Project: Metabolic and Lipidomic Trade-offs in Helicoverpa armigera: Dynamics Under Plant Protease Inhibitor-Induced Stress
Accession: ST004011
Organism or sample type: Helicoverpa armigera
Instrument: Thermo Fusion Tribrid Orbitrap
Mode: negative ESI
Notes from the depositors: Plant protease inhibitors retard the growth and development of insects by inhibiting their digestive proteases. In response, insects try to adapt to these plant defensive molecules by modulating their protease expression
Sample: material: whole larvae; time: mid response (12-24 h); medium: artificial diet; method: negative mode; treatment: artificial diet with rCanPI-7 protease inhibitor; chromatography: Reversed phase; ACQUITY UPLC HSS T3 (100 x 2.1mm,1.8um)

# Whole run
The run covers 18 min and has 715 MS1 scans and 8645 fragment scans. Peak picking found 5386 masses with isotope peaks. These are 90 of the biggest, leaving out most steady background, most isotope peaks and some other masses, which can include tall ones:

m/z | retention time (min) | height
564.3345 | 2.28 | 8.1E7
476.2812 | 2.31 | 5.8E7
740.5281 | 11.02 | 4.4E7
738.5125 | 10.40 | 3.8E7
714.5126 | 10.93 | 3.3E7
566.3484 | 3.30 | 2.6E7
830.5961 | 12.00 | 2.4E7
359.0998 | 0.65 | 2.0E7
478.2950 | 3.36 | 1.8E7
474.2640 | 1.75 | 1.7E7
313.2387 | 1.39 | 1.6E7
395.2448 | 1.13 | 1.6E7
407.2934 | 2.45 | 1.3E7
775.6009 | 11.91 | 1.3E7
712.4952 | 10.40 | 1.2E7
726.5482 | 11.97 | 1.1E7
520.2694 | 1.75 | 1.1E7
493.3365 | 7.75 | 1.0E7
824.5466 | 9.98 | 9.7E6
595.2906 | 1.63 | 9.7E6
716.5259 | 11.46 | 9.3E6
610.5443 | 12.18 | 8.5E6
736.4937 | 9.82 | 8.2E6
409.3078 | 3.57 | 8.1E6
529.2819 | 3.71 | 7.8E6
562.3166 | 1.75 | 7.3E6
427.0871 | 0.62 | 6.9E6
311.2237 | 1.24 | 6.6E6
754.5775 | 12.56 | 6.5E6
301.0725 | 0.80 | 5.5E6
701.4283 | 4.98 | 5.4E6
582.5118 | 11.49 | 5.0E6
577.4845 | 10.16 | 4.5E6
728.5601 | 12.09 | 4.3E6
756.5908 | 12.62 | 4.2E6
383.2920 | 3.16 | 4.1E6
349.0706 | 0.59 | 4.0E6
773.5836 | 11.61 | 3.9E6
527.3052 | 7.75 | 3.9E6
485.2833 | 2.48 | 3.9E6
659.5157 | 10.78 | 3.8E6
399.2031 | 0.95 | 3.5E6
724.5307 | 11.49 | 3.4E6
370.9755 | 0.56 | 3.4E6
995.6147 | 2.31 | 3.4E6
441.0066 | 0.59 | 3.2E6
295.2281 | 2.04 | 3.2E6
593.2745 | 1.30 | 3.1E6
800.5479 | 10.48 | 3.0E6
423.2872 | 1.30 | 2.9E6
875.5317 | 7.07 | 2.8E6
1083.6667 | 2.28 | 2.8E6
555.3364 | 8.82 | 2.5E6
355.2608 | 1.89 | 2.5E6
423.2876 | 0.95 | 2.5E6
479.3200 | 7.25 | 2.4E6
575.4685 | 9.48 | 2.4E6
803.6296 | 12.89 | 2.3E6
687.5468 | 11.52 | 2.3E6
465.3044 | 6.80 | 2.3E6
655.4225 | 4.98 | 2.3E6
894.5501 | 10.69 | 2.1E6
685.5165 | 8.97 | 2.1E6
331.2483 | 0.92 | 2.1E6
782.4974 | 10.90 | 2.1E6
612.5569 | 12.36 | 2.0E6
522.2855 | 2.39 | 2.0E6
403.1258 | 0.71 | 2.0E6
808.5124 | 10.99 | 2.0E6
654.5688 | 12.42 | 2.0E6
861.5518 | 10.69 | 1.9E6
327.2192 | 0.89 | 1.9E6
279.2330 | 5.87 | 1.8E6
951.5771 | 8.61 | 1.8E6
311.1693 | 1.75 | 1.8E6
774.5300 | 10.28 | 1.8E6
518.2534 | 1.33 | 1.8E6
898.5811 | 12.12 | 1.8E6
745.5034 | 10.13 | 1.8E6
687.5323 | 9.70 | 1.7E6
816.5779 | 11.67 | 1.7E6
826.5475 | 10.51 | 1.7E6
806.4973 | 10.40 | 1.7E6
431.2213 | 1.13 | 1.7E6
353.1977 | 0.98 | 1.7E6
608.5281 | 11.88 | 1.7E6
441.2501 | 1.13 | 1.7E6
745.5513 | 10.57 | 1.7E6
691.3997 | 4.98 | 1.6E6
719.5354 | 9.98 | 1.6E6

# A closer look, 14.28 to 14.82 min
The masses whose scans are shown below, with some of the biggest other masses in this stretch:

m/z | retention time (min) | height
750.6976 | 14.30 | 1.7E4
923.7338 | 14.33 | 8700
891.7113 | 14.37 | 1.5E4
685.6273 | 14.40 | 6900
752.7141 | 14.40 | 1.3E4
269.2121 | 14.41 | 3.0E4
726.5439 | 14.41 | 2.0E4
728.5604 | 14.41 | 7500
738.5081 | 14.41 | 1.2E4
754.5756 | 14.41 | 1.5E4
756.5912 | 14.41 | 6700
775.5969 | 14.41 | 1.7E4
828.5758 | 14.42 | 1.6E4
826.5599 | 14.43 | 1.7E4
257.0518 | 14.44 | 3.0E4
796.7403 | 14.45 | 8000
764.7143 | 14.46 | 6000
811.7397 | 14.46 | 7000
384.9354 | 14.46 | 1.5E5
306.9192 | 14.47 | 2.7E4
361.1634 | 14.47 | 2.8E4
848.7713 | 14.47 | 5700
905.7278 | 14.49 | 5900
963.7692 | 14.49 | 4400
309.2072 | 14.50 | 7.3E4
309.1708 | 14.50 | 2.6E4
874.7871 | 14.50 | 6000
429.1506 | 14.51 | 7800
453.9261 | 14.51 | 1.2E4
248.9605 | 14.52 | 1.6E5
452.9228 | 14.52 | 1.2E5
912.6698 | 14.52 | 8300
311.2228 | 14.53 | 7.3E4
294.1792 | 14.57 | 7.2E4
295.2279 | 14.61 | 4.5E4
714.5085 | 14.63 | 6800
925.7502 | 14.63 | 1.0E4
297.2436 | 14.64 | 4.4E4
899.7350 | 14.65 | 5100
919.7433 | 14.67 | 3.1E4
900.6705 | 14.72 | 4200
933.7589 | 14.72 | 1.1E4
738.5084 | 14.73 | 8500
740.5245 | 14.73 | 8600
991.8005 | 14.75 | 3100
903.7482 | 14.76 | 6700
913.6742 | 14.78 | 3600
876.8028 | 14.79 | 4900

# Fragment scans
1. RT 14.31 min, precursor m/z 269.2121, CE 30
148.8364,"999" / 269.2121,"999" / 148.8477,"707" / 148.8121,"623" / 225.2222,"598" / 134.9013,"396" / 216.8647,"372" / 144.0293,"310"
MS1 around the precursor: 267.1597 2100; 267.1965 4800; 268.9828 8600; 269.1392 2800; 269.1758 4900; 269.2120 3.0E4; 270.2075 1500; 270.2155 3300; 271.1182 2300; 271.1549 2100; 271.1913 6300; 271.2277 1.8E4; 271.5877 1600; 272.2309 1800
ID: Reads as inorganic or metal-containing ion. Estimated probability 0.80.

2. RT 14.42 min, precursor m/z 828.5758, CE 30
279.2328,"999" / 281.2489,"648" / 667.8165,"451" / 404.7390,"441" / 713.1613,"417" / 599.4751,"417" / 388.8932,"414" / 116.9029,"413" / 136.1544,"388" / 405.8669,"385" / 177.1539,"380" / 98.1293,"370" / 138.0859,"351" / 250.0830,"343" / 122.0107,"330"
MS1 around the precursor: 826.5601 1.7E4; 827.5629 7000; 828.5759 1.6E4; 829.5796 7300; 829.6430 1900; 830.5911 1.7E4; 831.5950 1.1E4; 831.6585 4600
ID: Likely the lipid PC 36:3 (C44H82NO8P, [M+HCOO]-). Much of the strong signal is not assigned to this ion.

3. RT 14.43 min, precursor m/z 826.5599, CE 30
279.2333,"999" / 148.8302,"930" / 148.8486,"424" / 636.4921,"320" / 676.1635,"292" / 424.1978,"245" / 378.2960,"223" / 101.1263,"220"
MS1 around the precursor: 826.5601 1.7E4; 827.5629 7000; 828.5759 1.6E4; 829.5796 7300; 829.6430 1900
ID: A weak lead: PC 36:4, C44H80NO8P, [M+HCOO]-. Much of the strong signal is not assigned to this ion.

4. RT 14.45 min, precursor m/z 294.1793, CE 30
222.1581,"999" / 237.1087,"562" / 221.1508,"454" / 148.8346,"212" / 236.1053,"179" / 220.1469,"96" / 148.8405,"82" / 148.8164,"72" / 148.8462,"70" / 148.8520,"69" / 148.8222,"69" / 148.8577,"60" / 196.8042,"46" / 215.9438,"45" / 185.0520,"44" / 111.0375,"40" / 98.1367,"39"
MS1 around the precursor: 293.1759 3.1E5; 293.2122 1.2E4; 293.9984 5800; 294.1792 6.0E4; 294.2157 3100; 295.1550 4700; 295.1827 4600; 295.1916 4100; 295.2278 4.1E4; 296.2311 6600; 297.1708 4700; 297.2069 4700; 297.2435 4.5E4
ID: The ion is C17H25O4-. What was isolated is the M+1 isotope of that ion.

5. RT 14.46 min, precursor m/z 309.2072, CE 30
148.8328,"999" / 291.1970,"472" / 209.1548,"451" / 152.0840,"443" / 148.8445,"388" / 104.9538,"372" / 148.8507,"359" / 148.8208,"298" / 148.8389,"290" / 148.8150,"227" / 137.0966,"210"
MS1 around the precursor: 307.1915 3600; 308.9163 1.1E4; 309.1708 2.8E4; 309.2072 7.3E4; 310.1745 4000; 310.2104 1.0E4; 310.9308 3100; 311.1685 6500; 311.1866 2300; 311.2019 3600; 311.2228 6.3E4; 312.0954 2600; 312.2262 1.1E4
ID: The ion is C18H29O4-. Much of the strong signal is not assigned to this ion.

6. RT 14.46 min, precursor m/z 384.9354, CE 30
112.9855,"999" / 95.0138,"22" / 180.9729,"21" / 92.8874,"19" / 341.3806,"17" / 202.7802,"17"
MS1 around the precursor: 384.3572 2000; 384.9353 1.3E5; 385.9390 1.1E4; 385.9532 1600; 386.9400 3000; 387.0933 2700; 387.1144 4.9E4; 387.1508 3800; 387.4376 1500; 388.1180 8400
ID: Reads as inorganic or metal-containing ion. Estimated probability 0.65.

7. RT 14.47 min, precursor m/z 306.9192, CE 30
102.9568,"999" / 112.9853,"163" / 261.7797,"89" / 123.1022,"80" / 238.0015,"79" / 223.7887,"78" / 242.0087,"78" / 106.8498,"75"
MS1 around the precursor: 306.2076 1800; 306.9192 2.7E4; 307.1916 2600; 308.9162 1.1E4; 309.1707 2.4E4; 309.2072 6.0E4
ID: Reads as inorganic or metal-containing ion. Estimated probability 0.65.

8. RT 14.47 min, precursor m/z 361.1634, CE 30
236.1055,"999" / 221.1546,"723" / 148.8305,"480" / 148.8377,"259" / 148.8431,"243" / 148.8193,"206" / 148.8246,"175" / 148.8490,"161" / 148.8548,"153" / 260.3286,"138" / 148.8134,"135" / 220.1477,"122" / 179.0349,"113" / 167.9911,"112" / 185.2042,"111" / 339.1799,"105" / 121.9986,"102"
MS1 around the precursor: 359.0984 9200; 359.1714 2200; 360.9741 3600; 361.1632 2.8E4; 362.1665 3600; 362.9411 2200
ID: The ion is C18H26NaO6-. This ion alone may not settle the call. Much of the strong signal is not assigned to this ion.

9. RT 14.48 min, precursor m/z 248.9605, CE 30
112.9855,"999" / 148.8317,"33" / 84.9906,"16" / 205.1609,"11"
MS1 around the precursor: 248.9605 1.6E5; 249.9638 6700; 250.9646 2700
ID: Reads as inorganic or metal-containing ion. A better scan would help confirm this. Estimated probability 0.78.

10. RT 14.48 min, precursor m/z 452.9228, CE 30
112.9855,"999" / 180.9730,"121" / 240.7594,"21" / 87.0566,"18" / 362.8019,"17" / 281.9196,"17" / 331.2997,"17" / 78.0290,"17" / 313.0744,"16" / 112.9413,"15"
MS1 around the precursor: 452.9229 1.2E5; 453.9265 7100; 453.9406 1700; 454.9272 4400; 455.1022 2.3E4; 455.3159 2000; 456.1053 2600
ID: Reads as inorganic or metal-containing ion. Estimated probability 0.65.

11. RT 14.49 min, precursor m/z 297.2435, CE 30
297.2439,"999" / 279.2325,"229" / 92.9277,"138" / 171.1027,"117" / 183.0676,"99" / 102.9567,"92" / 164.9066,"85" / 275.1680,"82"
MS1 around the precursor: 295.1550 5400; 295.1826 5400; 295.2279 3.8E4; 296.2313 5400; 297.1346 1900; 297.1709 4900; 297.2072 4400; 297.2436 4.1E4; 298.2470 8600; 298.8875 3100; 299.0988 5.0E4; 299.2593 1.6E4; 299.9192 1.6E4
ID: Best ion formula, uncertain: C18H33O3-.

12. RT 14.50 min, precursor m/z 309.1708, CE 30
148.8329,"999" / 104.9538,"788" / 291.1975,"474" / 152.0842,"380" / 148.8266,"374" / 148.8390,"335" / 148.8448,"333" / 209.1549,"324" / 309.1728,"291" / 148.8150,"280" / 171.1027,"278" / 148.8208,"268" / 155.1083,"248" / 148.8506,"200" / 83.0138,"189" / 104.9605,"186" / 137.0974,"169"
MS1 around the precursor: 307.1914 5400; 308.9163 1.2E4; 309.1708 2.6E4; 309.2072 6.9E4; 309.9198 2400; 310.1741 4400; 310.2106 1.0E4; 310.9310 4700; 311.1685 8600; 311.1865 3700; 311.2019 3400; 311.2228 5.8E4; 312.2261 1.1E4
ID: Best ion formula, uncertain: C17H25O5-. This spectrum alone may not be enough to confirm it. Much of the strong signal is not assigned to this ion. The spectrum may be mixed.

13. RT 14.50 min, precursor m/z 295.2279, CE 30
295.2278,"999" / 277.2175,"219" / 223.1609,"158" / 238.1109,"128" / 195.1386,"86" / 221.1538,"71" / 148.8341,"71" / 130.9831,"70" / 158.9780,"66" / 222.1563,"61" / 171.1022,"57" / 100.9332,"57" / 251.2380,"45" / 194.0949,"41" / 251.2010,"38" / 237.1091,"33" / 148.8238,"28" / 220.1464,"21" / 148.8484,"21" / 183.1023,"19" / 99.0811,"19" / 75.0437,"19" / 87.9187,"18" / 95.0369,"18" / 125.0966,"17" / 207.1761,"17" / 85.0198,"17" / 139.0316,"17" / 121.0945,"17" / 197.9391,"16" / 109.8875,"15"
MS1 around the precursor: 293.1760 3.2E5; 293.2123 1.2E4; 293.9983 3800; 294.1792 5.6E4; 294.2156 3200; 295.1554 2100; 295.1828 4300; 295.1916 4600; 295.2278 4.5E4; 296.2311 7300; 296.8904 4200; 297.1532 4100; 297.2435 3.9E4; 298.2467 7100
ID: The ion is C18H31O3-.

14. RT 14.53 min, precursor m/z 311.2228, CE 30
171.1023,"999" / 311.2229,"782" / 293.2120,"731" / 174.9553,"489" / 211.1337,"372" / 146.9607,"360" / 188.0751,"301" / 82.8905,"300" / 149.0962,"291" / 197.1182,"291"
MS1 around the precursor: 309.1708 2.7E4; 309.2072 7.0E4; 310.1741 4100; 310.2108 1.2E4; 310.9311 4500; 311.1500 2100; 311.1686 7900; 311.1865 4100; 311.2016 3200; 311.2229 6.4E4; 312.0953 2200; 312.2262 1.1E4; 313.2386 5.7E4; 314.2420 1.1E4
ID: Best ion formula, uncertain: C18H31O4-. Estimated probability 0.67.
Peak assignments:
149.0962 = C10H13O-
171.1023 = C9H15O3-
197.1182 = C11H17O3-
211.1337 = C12H19O3-
293.2120 = C18H29O3- loss of H2O
311.2229 = C18H31O4- (precursor)

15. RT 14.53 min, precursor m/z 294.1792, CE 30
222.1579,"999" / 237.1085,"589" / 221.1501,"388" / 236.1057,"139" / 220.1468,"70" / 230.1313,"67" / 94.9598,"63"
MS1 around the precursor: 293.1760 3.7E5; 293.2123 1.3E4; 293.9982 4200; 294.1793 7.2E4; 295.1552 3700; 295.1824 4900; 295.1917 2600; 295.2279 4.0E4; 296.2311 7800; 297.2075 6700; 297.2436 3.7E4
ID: The ion is C17H25O4-. What was isolated is the M+1 isotope of that ion.

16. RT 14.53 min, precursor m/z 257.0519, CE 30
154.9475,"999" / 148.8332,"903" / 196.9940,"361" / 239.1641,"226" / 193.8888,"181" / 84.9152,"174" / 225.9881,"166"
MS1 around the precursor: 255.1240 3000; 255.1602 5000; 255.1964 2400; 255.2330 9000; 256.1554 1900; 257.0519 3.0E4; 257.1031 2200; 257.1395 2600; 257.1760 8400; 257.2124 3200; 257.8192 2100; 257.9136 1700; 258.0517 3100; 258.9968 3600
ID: Reads as inorganic or metal-containing ion. Estimated probability 0.80.

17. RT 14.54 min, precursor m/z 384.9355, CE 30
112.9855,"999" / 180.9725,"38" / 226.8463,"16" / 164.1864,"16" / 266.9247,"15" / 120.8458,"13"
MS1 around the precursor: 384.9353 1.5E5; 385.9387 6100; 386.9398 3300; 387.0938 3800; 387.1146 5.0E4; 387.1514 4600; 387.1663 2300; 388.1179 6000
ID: Reads as inorganic or metal-containing ion. Estimated probability 0.65.

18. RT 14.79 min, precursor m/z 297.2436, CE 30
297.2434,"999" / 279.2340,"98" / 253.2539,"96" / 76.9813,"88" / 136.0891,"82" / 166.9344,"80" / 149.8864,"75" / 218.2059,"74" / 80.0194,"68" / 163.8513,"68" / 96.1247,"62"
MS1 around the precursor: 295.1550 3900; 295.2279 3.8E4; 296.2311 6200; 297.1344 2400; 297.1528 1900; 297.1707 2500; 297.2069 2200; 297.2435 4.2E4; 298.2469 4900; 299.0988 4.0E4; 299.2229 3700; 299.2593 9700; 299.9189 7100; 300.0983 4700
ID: The ion is C18H33O3-.

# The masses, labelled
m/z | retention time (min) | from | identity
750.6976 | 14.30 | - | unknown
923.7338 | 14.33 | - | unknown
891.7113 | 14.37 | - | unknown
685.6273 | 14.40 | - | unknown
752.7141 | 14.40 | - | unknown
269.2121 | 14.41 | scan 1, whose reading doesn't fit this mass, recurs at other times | unknown (perhaps background, or a peak's tail)
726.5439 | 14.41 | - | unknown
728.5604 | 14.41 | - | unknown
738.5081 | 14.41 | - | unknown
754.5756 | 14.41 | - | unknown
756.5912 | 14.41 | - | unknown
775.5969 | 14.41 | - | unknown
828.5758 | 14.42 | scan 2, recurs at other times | likely PC 36:3, C44H82NO8P [M+HCOO]- (the spectrum may be mixed) (perhaps background, or a peak's tail)
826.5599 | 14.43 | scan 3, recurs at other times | tentatively PC 36:4, C44H80NO8P [M+HCOO]- (the spectrum may be mixed) (perhaps background, or a peak's tail)
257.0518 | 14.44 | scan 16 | probably an inorganic or metal-containing ion
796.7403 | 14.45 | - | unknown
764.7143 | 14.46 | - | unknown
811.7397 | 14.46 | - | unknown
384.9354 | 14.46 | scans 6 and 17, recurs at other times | probably an inorganic or metal-containing ion (perhaps background, or a peak's tail)
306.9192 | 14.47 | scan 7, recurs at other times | probably an inorganic or metal-containing ion (perhaps background, or a peak's tail)
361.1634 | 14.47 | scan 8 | probably C18H26NaO6- (the spectrum may be mixed)
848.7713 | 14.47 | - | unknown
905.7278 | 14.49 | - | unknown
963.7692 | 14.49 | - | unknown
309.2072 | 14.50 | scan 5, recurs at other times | probably C18H29O4- (the spectrum may be mixed) (perhaps background, or a peak's tail)
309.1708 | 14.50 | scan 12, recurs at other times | tentatively C17H25O5- (the spectrum may be mixed) (perhaps background, or a peak's tail)
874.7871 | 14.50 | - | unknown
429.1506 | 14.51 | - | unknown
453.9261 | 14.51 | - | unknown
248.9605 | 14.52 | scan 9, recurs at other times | probably an inorganic or metal-containing ion (perhaps background, or a peak's tail)
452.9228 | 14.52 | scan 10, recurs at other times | probably an inorganic or metal-containing ion (perhaps background, or a peak's tail)
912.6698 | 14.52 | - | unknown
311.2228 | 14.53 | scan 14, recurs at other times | tentatively C18H31O4- (perhaps background, or a peak's tail)
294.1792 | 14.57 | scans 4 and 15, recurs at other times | perhaps an isotope peak of C17H25O4- (perhaps background, or a peak's tail)
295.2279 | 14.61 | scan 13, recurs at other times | probably C18H31O3- (perhaps background, or a peak's tail)
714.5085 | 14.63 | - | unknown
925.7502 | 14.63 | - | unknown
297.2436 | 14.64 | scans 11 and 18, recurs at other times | tentatively C18H33O3- (perhaps background, or a peak's tail)
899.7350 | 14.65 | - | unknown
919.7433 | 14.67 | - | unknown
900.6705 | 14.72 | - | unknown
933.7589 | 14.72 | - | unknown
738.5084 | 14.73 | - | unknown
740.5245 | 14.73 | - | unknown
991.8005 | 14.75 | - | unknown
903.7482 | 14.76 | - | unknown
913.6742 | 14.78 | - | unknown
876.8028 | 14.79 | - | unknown